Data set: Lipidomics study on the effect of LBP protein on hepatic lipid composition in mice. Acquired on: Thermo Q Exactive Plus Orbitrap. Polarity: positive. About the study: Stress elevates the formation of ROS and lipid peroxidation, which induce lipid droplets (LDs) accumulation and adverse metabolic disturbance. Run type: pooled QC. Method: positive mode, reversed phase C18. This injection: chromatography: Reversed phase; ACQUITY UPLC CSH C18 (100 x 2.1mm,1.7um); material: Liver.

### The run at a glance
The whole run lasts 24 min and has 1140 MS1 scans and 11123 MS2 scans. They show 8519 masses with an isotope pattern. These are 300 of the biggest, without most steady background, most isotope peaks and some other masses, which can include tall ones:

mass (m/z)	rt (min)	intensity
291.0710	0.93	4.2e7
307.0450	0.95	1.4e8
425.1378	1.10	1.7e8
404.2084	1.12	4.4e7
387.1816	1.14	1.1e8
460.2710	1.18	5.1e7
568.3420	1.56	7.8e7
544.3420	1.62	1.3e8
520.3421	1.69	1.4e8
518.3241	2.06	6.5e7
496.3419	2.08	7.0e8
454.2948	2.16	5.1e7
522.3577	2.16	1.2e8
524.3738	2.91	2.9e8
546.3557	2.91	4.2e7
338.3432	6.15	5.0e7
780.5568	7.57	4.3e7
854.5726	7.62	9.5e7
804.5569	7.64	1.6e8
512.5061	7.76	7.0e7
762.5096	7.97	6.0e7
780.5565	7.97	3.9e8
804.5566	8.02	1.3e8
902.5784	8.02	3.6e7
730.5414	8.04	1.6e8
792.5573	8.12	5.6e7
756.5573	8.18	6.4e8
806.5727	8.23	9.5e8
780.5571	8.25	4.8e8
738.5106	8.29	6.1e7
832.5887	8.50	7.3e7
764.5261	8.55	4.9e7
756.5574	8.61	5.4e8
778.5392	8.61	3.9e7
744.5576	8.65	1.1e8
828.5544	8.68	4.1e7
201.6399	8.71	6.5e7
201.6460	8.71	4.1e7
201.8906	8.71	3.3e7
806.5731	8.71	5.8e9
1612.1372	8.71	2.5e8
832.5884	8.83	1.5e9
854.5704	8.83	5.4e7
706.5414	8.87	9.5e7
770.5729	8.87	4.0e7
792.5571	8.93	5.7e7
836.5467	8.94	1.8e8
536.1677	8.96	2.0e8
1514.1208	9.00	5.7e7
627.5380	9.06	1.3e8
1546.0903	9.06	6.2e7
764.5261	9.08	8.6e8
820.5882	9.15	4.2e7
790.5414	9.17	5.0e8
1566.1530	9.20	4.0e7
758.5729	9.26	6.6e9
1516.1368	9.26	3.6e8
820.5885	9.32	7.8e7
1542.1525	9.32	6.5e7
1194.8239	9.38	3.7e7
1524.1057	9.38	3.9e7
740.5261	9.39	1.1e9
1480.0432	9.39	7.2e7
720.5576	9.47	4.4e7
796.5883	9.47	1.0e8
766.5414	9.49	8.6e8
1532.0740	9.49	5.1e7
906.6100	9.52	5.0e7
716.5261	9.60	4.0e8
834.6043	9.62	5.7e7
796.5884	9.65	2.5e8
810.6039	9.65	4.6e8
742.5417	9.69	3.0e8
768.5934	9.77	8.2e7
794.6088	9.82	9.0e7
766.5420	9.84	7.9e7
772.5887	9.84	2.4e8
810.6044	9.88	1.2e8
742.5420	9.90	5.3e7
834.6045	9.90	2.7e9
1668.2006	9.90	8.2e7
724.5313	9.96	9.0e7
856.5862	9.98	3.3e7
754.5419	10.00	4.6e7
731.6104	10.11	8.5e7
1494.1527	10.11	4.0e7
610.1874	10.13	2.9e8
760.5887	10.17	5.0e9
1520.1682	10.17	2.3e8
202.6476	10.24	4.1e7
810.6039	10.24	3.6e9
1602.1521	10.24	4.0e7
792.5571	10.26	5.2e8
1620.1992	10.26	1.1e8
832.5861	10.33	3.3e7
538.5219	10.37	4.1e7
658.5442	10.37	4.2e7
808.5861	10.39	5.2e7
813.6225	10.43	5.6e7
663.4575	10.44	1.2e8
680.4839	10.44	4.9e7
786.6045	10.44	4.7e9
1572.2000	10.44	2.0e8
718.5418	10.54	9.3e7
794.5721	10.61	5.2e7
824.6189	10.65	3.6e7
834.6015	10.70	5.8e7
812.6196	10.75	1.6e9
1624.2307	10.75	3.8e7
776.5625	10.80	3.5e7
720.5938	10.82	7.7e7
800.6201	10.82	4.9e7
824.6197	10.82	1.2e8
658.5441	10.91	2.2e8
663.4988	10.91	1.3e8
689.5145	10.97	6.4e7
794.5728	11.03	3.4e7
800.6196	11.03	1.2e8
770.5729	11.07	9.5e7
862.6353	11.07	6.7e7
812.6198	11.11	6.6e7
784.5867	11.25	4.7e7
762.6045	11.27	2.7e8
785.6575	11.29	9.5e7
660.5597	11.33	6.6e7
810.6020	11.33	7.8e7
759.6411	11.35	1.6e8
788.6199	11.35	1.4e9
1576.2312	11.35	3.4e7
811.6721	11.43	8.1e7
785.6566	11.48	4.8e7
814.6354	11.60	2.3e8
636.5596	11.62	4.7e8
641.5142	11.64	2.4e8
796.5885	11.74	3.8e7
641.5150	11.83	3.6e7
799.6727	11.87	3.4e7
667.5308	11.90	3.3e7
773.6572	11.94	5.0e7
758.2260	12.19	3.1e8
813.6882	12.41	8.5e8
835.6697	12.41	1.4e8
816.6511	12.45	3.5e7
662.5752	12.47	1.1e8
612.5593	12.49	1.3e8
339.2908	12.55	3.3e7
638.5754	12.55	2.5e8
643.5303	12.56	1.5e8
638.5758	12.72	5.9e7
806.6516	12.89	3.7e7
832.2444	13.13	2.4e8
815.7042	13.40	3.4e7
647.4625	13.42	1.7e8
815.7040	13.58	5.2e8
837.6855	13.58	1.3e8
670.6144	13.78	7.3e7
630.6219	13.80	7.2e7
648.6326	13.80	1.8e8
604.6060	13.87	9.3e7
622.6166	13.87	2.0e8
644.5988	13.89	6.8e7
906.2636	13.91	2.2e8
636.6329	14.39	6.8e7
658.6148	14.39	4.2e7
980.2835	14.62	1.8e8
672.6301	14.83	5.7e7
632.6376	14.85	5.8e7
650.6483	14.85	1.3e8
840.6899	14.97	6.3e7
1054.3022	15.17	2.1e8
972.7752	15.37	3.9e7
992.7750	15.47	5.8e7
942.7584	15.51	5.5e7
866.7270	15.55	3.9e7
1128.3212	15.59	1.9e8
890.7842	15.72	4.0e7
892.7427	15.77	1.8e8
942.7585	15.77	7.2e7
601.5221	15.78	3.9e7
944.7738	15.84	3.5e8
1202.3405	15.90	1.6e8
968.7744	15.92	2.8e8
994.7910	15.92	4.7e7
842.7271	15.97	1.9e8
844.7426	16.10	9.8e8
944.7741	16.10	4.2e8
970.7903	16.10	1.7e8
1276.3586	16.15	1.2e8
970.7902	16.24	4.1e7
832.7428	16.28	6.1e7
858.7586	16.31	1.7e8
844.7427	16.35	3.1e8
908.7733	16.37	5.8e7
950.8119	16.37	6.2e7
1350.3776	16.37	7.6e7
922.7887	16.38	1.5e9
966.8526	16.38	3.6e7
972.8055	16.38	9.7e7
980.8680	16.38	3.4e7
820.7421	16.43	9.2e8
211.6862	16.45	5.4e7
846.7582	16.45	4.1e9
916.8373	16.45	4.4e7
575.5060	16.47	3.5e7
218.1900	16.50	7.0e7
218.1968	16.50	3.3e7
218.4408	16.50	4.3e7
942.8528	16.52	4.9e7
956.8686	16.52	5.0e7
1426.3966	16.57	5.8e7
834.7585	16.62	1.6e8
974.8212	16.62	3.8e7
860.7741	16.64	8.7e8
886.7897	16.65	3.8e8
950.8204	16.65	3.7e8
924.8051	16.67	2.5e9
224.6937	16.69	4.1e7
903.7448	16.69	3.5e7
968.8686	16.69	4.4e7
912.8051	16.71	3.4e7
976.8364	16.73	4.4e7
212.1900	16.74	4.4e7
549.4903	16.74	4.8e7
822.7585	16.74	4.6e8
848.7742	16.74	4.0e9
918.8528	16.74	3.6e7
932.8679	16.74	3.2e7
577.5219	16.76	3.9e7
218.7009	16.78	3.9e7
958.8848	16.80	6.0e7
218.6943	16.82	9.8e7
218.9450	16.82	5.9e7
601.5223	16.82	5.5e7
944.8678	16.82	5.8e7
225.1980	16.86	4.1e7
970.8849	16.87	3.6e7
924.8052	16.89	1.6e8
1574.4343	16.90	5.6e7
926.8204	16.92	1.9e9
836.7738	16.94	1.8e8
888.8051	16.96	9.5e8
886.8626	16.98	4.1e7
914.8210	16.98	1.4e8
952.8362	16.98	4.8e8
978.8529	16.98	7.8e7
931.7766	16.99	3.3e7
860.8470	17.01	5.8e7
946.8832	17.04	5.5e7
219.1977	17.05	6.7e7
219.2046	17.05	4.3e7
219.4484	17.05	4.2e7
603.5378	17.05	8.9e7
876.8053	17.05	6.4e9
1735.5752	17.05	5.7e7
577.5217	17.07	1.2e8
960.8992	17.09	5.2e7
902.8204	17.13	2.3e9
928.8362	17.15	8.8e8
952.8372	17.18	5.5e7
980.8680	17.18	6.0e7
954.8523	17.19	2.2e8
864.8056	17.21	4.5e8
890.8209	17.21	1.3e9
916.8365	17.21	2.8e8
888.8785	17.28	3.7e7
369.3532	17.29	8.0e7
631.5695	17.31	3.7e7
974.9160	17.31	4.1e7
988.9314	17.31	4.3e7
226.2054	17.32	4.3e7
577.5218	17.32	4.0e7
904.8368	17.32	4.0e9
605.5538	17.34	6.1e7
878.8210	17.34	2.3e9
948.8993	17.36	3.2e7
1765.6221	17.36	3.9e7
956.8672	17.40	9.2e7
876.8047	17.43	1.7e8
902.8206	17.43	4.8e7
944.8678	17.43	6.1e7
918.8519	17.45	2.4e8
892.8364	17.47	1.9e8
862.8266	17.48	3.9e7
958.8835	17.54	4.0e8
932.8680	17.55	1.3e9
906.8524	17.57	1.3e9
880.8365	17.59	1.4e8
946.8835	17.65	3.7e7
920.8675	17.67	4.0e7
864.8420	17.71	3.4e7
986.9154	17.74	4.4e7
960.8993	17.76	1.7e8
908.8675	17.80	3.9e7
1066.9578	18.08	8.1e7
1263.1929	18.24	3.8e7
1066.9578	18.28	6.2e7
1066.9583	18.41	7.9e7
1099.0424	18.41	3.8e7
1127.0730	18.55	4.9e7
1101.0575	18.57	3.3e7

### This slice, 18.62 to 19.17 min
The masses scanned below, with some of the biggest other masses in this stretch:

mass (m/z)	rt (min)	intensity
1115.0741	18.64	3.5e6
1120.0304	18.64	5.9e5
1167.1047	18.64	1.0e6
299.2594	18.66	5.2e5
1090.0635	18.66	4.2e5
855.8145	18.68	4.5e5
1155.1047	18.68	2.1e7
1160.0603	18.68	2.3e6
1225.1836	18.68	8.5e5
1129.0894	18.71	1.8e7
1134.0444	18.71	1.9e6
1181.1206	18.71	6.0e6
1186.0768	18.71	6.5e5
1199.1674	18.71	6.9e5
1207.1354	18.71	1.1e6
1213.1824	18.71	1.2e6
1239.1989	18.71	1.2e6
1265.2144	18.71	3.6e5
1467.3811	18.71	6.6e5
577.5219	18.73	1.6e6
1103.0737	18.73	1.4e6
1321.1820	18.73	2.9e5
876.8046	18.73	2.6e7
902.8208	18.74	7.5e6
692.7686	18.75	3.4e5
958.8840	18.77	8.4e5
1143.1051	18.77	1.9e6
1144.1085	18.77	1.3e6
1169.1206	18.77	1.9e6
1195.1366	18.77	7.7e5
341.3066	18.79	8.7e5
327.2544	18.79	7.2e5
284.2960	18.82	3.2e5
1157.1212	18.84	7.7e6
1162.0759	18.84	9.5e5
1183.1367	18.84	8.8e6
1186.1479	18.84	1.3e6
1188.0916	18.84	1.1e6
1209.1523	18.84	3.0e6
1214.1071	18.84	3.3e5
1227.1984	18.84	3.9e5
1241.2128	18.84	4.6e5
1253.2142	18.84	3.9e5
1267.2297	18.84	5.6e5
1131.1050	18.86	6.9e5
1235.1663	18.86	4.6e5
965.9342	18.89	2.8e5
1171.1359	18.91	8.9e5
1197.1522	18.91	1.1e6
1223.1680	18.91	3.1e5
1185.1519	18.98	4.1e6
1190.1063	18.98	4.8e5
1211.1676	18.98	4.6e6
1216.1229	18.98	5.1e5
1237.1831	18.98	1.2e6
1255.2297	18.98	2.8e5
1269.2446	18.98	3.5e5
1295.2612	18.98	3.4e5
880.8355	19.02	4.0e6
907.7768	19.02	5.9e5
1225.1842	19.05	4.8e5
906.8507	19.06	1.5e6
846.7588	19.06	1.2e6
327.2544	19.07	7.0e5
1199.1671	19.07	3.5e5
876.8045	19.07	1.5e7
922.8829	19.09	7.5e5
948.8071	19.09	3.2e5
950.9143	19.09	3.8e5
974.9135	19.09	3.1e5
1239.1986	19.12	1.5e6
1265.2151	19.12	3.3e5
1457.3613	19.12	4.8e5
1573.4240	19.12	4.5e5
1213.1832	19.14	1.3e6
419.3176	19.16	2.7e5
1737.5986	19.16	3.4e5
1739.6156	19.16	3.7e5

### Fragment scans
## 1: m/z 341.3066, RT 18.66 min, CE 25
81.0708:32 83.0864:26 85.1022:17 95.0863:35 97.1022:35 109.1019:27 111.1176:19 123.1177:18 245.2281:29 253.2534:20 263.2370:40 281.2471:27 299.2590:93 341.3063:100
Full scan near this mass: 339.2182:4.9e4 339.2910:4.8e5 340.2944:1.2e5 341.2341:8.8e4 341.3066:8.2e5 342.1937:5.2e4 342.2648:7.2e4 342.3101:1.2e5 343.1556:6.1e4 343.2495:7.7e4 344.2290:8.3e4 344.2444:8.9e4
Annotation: Ion C21H41O3+, likely [M+H]+ of C21H40O3; structure open.
Peak assignments: 81.0708: C6H9+; 83.0864: C6H11+; 85.1022: C6H13+; 95.0863: C7H11+; 97.1022: C7H13+; 109.1019: C8H13+; 111.1176: C8H15+; 123.1177: C9H15+; 245.2281: C18H29+; 341.3063: C21H41O3+ precursor

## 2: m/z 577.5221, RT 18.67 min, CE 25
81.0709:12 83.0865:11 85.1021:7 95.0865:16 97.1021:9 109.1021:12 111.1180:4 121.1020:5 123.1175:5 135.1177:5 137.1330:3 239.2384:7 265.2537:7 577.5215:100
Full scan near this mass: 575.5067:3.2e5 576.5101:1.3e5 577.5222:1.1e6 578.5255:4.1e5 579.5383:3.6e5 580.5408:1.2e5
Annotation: Composition C37H69O4+; not identified further. Class: Glycerolipids.
Peak assignments: 81.0709: C6H9+; 83.0865: C6H11+; 85.1021: C6H13+; 95.0865: C7H11+; 97.1021: C7H13+; 109.1021: C8H13+; 111.1180: C8H15+; 121.1020: C9H13+; 123.1175: C9H15+; 135.1177: C10H15+; 137.1330: C10H17+; 239.2384: C16H31O+; 577.5215: C37H69O4+ precursor

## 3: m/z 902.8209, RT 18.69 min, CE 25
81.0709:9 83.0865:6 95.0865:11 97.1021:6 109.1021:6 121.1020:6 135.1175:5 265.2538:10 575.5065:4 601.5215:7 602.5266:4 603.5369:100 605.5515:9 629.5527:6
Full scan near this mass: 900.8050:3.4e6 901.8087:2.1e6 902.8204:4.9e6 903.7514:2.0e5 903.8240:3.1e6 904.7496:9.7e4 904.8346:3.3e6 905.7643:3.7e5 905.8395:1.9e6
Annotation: [M+NH4]+ of TG 54:3, C57H104O6 (rule-based lipid annotation).
Peak assignments: 81.0709: C6H9+; 83.0865: C6H11+; 95.0865: C7H11+; 97.1021: C7H13+; 109.1021: C8H13+; 121.1020: C9H13+; 135.1175: C10H15+; 265.2538: C18H33O+; 575.5065: C37H67O4+

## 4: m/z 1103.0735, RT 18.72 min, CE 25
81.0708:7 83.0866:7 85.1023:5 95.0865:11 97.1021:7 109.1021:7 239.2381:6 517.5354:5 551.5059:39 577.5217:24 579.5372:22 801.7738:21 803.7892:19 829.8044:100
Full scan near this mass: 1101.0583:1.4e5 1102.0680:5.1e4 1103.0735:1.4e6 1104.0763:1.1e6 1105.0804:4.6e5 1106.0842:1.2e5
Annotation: Ion C71H140NO6+, likely [M+NH4]+ of C71H136O6; structure open. Class: Glycerolipids.
Peak assignments: 81.0708: C6H9+; 83.0866: C6H11+; 85.1023: C6H13+; 95.0865: C7H11+; 97.1021: C7H13+; 109.1021: C8H13+; 239.2381: C16H31O+; 801.7738: C53H101O4+; 803.7892: C53H103O4+; 829.8044: C55H105O4+

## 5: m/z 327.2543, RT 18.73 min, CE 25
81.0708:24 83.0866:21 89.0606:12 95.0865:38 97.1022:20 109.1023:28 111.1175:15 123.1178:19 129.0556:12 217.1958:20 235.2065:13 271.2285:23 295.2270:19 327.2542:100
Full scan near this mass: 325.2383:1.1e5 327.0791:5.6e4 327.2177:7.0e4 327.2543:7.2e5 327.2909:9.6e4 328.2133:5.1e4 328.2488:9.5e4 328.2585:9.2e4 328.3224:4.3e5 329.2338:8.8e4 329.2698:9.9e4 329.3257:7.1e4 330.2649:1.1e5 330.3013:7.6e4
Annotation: Composition C19H35O4+; not identified further.
Peak assignments: 81.0708: C6H9+; 83.0866: C6H11+; 95.0865: C7H11+; 97.1022: C7H13+; 109.1023: C8H13+; 111.1175: C8H15+; 123.1178: C9H15+; 129.0556: C6H9O3+ (loss of C13H26O); 271.2285: C16H31O3+ (loss of C3H4O); 327.2542: C19H35O4+ precursor

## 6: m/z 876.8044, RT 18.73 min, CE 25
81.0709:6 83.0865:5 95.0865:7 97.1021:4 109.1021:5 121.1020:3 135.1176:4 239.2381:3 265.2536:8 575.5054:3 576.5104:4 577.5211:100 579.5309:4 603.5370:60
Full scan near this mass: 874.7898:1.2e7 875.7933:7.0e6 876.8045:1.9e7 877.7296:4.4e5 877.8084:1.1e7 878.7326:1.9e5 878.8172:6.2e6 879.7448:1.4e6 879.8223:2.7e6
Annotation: [M+NH4]+ of TG 52:2, C55H102O6 (rule-based lipid annotation).
Peak assignments: 81.0709: C6H9+; 83.0865: C6H11+; 95.0865: C7H11+; 97.1021: C7H13+; 109.1021: C8H13+

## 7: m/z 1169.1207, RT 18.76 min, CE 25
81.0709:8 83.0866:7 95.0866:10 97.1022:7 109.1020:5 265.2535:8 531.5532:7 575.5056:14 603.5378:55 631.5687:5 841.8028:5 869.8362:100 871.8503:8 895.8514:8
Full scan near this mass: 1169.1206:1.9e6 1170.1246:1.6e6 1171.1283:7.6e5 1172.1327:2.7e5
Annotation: Ion C76H146NO6+, likely [M+NH4]+ of C76H142O6; structure open. Class: Glycerolipids.
Peak assignments: 81.0709: C6H9+; 83.0866: C6H11+; 95.0866: C7H11+; 97.1022: C7H13+; 109.1020: C8H13+; 869.8362: C58H109O4+

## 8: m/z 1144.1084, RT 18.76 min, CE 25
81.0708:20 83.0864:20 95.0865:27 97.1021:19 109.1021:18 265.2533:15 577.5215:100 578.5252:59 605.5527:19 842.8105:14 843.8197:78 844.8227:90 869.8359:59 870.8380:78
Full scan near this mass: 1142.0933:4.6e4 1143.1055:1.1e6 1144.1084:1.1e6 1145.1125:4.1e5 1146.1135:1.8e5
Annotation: Small ions: 109.1021 C8H13+, 97.1021 C7H13+, 95.0865 C7H11+, 83.0864 C6H11+, 81.0708 C6H9+.

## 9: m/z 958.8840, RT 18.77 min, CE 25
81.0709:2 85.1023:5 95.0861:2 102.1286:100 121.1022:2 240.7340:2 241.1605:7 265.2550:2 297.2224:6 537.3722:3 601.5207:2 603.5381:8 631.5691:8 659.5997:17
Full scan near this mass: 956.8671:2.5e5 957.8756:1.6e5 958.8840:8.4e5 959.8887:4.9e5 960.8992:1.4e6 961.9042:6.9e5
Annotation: Composition C61H116NO6+; not identified further. Class: Glycerolipids.
Peak assignments: 85.1023: C6H13+; 241.1605: C17H21O+; 603.5381: C39H71O4+; 631.5691: C41H75O4+

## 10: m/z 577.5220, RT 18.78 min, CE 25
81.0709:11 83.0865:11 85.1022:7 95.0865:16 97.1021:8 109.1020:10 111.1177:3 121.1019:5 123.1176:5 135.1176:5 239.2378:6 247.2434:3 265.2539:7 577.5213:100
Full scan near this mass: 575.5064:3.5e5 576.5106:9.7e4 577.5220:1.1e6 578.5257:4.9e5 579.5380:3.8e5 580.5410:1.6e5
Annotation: Composition C37H69O4+; not identified further. Class: Glycerolipids.
Peak assignments: 81.0709: C6H9+; 83.0865: C6H11+; 85.1022: C6H13+; 95.0865: C7H11+; 97.1021: C7H13+; 109.1020: C8H13+; 111.1177: C8H15+; 121.1019: C9H13+; 123.1176: C9H15+; 135.1176: C10H15+; 247.2434: C18H31+; 265.2539: C18H33O+; 577.5213: C37H69O4+ precursor

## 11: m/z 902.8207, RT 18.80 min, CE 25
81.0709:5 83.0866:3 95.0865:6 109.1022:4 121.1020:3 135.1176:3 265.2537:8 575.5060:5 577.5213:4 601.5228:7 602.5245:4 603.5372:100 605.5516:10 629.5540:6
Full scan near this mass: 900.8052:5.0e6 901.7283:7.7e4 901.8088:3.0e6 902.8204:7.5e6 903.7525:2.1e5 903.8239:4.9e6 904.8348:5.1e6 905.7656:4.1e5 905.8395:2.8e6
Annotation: Level 3: TG 54:3 | C57H104O6 | [M+NH4]+. Only the total of carbons and double bonds is known.
Peak assignments: 81.0709: C6H9+; 95.0865: C7H11+; 575.5060: C37H67O4+; 601.5228: C39H69O4+; 629.5540: C41H73O4+

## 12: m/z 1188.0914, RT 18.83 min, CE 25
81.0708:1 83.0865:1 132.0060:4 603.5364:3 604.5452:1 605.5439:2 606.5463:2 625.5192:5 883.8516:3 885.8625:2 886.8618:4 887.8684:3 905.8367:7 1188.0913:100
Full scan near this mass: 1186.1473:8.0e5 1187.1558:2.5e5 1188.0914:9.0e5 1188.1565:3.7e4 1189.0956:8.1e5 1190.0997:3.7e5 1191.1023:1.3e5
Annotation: Best ion formula, uncertain: C77H144NaO6+.
Peak assignments: 81.0708: C6H9+; 83.0865: C6H11+; 887.8684: C62H111O2+; 1188.0913: C77H144NaO6+ precursor

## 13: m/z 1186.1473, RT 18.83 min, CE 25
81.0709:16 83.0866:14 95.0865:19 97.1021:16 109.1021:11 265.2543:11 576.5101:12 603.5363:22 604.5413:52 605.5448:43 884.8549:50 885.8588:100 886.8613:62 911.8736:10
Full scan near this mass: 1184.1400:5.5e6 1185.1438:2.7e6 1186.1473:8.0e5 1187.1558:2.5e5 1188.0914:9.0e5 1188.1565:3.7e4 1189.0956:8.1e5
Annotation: Best ion formula, uncertain: C76H149N2O6+. This ion alone may not settle the call.

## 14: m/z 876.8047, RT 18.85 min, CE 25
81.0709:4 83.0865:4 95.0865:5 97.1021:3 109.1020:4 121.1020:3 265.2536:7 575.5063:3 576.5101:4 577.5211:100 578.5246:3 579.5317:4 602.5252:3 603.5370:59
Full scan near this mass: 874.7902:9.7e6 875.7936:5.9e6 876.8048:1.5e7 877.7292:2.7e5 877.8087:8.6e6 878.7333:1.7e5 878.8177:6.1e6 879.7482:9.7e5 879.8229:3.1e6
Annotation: Level 3: TG 52:2 | C55H102O6 | [M+NH4]+.
Peak assignments: 81.0709: C6H9+; 95.0865: C7H11+

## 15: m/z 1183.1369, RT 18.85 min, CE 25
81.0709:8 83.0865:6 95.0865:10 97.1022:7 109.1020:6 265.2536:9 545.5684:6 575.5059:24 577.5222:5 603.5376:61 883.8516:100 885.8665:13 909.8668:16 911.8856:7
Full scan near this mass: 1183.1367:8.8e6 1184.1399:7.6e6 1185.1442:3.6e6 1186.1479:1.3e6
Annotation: Best ion formula, uncertain: C77H148NO6+.

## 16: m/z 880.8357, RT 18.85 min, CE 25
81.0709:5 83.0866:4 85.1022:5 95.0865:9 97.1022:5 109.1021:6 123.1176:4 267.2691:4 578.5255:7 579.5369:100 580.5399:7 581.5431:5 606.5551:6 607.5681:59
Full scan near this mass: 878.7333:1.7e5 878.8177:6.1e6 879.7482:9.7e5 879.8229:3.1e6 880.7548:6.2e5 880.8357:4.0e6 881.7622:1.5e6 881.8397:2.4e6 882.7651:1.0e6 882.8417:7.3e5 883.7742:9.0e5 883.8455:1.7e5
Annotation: Level 3: TG 52:0 | C55H106O6 | [M+NH4]+.
Peak assignments: 81.0709: C6H9+; 83.0866: C6H11+; 85.1022: C6H13+; 95.0865: C7H11+; 97.1022: C7H13+; 109.1021: C8H13+

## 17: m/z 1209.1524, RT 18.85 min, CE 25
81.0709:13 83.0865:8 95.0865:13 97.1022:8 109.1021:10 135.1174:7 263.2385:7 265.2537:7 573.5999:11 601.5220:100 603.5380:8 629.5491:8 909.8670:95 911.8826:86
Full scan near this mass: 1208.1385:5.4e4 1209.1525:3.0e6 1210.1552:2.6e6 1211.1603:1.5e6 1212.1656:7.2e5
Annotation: Small ions: 135.1174 C10H15+, 109.1021 C8H13+, 97.1022 C7H13+, 95.0865 C7H11+, 83.0865 C6H11+, 81.0709 C6H9+.

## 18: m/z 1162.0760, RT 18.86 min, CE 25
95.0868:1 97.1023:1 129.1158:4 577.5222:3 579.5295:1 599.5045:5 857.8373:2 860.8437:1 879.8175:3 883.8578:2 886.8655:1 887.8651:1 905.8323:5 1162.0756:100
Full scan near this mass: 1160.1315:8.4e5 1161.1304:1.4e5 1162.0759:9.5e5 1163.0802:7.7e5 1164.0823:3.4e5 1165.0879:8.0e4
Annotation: Composition C75H142NaO6+; not identified further. This ion alone may not settle the call.

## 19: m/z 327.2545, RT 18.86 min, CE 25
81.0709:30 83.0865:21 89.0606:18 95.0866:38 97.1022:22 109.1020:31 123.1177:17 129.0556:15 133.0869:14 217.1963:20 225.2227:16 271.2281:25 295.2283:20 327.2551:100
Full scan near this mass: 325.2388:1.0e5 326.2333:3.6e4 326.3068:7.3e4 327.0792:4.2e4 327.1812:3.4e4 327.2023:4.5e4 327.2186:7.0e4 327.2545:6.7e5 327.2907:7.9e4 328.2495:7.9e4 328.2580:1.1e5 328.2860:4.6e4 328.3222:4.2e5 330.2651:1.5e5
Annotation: Composition C19H35O4+; not identified further.
Peak assignments: 81.0709: C6H9+; 83.0865: C6H11+; 95.0866: C7H11+; 97.1022: C7H13+; 109.1020: C8H13+; 123.1177: C9H15+; 129.0556: C6H9O3+ (loss of C13H26O); 217.1963: C16H25+; 225.2227: C15H29O+ (loss of C4H6O3); 271.2281: C16H31O3+ (loss of C3H4O); 295.2283: C18H31O3+ (loss of CH4O); 327.2551: C19H35O4+ precursor

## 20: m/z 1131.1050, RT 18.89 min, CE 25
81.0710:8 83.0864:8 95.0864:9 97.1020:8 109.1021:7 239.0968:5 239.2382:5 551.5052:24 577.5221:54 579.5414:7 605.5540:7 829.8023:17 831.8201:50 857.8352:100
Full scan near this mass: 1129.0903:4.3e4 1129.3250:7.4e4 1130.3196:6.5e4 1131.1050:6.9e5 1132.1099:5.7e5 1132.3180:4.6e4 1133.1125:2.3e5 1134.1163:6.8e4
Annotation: Composition C73H144NO6+; not identified further.

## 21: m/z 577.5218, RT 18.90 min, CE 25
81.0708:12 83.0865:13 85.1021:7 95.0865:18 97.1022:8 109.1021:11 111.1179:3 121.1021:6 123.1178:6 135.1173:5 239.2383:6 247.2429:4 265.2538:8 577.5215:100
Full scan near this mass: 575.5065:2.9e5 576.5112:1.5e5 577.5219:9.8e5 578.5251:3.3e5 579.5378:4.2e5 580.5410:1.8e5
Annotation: Composition C37H69O4+; not identified further. Class: Glycerolipids.
Peak assignments: 81.0708: C6H9+; 83.0865: C6H11+; 85.1021: C6H13+; 95.0865: C7H11+; 97.1022: C7H13+; 109.1021: C8H13+; 111.1179: C8H15+; 121.1021: C9H13+; 123.1178: C9H15+; 135.1173: C10H15+; 239.2383: C16H31O+; 265.2538: C18H33O+; 577.5215: C37H69O4+ precursor

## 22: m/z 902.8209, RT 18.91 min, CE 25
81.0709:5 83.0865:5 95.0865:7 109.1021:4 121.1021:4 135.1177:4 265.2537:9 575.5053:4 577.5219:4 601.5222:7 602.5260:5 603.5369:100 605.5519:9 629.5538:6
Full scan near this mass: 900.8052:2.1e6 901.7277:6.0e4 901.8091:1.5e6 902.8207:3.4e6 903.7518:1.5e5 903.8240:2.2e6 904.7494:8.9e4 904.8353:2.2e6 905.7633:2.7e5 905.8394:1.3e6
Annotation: Lipid: TG 54:3 (C57H104O6, [M+NH4]+).
Peak assignments: 81.0709: C6H9+; 83.0865: C6H11+; 95.0865: C7H11+; 109.1021: C8H13+; 121.1021: C9H13+; 135.1177: C10H15+; 601.5222: C39H69O4+; 629.5538: C41H73O4+

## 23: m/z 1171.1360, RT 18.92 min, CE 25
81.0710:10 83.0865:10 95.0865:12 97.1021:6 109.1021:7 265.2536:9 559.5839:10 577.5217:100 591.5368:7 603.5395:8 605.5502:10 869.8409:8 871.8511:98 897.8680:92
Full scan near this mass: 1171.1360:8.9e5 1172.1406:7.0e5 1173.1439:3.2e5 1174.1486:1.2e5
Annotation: Composition C76H148NO6+; not identified further.

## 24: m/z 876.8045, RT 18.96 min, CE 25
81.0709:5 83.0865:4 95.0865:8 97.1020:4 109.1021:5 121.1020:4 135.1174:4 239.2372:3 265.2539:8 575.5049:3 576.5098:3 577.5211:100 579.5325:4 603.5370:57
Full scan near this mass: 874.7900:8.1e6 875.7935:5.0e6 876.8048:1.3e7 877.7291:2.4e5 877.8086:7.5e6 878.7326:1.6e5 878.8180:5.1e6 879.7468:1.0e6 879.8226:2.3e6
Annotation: Level 3: TG 52:2 | C55H102O6 | [M+NH4]+.
Peak assignments: 81.0709: C6H9+; 83.0865: C6H11+; 95.0865: C7H11+; 97.1020: C7H13+; 109.1021: C8H13+; 265.2539: C18H33O+

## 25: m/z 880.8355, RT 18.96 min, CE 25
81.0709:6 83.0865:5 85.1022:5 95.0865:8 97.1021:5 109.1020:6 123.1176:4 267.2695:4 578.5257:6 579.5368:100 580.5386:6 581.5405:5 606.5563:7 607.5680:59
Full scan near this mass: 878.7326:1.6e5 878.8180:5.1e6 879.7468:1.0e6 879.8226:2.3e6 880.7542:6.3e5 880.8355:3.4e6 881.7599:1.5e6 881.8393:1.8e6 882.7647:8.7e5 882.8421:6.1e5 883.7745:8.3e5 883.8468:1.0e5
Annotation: Level 3: TG 52:0 | C55H106O6 | [M+NH4]+. Only the total of carbons and double bonds is known.
Peak assignments: 81.0709: C6H9+; 83.0865: C6H11+; 85.1022: C6H13+; 95.0865: C7H11+; 97.1021: C7H13+; 109.1020: C8H13+; 123.1176: C9H15+; 267.2695: C18H35O+

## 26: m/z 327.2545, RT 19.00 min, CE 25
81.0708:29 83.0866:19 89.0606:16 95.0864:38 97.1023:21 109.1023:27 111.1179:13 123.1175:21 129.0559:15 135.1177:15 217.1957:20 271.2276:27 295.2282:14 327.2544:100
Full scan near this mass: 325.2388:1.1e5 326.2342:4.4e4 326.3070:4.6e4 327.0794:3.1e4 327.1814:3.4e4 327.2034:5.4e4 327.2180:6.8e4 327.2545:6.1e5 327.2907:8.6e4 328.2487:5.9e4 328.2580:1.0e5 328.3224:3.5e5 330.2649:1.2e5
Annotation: Composition C19H35O4+; not identified further.
Peak assignments: 81.0708: C6H9+; 83.0866: C6H11+; 95.0864: C7H11+; 97.1023: C7H13+; 109.1023: C8H13+; 111.1179: C8H15+; 123.1175: C9H15+; 129.0559: C6H9O3+ (loss of C13H26O); 135.1177: C10H15+ (loss of C9H20O4); 295.2282: C18H31O3+ (loss of CH4O); 327.2544: C19H35O4+ precursor

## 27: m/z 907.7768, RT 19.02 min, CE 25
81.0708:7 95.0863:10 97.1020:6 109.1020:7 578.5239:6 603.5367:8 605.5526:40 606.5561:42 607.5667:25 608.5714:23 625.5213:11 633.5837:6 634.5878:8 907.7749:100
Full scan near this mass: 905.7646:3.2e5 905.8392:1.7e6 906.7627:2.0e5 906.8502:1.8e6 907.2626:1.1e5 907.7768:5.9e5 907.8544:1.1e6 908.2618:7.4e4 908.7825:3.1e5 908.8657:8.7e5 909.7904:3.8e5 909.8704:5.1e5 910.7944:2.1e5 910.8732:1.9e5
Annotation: Composition C57H104NaO6+; not identified further. Class: Glycerolipids. The spectrum may be mixed.
Peak assignments: 81.0708: C6H9+; 95.0863: C7H11+; 97.1020: C7H13+; 109.1020: C8H13+; 603.5367: C37H72NaO4+; 605.5526: C37H74NaO4+; 607.5667: C37H76NaO4+; 625.5213: C39H70NaO4+; 633.5837: C39H78NaO4+; 907.7749: C57H104NaO6+ precursor

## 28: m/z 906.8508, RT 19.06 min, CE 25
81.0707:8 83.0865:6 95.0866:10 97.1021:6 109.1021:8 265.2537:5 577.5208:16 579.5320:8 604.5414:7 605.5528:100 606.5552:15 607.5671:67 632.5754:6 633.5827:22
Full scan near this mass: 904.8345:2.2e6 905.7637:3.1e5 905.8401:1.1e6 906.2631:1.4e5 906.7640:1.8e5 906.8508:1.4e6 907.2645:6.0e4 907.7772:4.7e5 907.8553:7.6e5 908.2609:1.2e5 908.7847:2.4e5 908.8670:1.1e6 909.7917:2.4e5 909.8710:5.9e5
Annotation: Lipid: TG 54:1 (C57H108O6, [M+NH4]+).
Peak assignments: 81.0707: C6H9+; 83.0865: C6H11+; 95.0866: C7H11+; 97.1021: C7H13+; 109.1021: C8H13+

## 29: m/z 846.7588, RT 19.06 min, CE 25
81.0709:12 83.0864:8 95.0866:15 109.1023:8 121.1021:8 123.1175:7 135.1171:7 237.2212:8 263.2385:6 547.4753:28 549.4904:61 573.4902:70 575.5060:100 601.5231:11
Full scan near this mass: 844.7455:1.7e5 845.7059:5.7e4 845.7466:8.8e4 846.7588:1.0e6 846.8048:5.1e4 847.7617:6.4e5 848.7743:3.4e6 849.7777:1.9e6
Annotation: Ion C53H100NO6+, likely [M+NH4]+ of C53H96O6; structure open. Class: Glycerolipids.
Peak assignments: 81.0709: C6H9+; 83.0864: C6H11+; 95.0866: C7H11+; 109.1023: C8H13+; 121.1021: C9H13+; 123.1175: C9H15+; 135.1171: C10H15+; 263.2385: C18H31O+; 547.4753: C35H63O4+; 549.4904: C35H65O4+; 573.4902: C37H65O4+; 575.5060: C37H67O4+; 601.5231: C39H69O4+

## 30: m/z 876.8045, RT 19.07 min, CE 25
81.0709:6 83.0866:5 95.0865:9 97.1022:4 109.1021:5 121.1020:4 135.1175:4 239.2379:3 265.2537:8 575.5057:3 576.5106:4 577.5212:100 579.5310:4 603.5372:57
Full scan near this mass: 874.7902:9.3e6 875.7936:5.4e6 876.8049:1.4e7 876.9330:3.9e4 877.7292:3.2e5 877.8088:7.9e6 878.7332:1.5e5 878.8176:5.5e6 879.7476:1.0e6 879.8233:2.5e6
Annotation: triacylglycerol; TG 52:2; C55H102O6; [M+NH4]+.
Peak assignments: 81.0709: C6H9+; 83.0866: C6H11+; 95.0865: C7H11+; 97.1022: C7H13+; 109.1021: C8H13+

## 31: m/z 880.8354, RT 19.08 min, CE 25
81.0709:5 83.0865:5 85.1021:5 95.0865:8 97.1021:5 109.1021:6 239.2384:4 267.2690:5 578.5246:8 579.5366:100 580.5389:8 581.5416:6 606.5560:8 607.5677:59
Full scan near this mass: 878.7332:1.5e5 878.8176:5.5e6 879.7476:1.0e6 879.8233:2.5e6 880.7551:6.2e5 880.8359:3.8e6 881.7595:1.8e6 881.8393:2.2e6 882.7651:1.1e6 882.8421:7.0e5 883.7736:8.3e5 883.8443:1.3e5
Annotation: [M+NH4]+ of TG 52:0, C55H106O6 (rule-based lipid annotation).
Peak assignments: 81.0709: C6H9+; 83.0865: C6H11+; 85.1021: C6H13+; 95.0865: C7H11+; 97.1021: C7H13+; 109.1021: C8H13+; 239.2384: C16H31O+

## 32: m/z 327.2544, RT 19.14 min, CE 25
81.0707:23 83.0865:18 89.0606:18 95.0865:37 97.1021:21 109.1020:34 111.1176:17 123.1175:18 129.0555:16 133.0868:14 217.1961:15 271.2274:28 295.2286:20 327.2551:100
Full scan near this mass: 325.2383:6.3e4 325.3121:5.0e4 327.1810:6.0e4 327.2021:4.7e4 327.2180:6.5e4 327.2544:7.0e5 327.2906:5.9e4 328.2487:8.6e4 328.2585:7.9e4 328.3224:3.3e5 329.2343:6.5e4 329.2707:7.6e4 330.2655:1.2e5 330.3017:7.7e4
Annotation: Composition C19H35O4+; not identified further.
Peak assignments: 81.0707: C6H9+; 83.0865: C6H11+; 95.0865: C7H11+; 97.1021: C7H13+; 109.1020: C8H13+; 111.1176: C8H15+; 123.1175: C9H15+; 129.0555: C6H9O3+ (loss of C13H26O); 217.1961: C16H25+; 295.2286: C18H31O3+ (loss of CH4O); 327.2551: C19H35O4+ precursor

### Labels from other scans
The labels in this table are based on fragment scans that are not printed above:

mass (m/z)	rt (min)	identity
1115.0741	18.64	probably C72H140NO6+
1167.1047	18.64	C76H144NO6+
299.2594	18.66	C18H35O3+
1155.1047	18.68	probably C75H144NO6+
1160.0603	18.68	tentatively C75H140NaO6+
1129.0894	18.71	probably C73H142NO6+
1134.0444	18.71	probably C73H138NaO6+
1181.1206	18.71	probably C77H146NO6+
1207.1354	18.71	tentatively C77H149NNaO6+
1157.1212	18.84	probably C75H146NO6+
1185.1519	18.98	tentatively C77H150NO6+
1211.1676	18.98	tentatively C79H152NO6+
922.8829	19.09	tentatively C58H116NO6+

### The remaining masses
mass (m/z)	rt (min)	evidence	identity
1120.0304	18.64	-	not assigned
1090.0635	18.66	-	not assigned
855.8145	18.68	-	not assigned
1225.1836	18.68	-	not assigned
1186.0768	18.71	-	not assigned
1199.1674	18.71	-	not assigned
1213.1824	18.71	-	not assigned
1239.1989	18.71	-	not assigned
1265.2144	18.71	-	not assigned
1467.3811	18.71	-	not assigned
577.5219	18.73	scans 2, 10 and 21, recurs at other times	C37H69O4+ (perhaps background, or a peak's tail)
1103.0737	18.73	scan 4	probably C71H136O6 [M+NH4]+
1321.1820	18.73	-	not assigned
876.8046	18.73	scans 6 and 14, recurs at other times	TG 52:2, C55H102O6 [M+NH4]+ (perhaps background, or a peak's tail)
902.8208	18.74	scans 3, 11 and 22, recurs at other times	TG 54:3, C57H104O6 [M+NH4]+ (perhaps background, or a peak's tail)
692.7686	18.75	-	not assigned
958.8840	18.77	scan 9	C61H116NO6+
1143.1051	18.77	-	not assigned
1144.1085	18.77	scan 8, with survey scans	probably an isotope peak of 1143.1051
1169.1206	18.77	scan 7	probably C76H142O6 [M+NH4]+
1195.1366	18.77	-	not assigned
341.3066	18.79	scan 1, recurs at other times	probably C21H40O3 [M+H]+ (perhaps background, or a peak's tail)
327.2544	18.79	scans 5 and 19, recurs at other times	C19H35O4+ (perhaps background, or a peak's tail)
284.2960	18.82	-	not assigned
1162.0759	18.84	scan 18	probably C75H142NaO6+
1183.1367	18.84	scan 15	tentatively C77H148NO6+
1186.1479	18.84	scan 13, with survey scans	probably an isotope peak of 1183.1367, and not the ion that its scan alone suggests
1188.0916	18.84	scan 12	tentatively C77H144NaO6+
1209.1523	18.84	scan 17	not assigned
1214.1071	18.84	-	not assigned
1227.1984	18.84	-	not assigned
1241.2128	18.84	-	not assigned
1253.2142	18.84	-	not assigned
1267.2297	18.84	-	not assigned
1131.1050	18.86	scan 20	probably C73H144NO6+
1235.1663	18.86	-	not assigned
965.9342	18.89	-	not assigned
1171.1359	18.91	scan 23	probably C76H148NO6+
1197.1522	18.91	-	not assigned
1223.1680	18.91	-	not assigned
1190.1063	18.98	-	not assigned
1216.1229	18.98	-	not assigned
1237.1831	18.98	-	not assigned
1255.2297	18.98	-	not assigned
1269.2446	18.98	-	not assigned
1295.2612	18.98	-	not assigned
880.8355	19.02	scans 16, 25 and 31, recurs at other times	TG 52:0, C55H106O6 [M+NH4]+ (perhaps background, or a peak's tail)
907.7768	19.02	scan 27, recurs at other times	C57H104NaO6+ (the spectrum may be mixed) (perhaps background, or a peak's tail)
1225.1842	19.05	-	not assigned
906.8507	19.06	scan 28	TG 54:1, C57H108O6 [M+NH4]+
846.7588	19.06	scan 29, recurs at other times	probably C53H96O6 [M+NH4]+ (perhaps background, or a peak's tail)
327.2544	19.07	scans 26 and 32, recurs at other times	C19H35O4+ (perhaps background, or a peak's tail)
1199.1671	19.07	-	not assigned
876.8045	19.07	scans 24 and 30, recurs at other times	TG 52:2, C55H102O6 [M+NH4]+ (perhaps background, or a peak's tail)
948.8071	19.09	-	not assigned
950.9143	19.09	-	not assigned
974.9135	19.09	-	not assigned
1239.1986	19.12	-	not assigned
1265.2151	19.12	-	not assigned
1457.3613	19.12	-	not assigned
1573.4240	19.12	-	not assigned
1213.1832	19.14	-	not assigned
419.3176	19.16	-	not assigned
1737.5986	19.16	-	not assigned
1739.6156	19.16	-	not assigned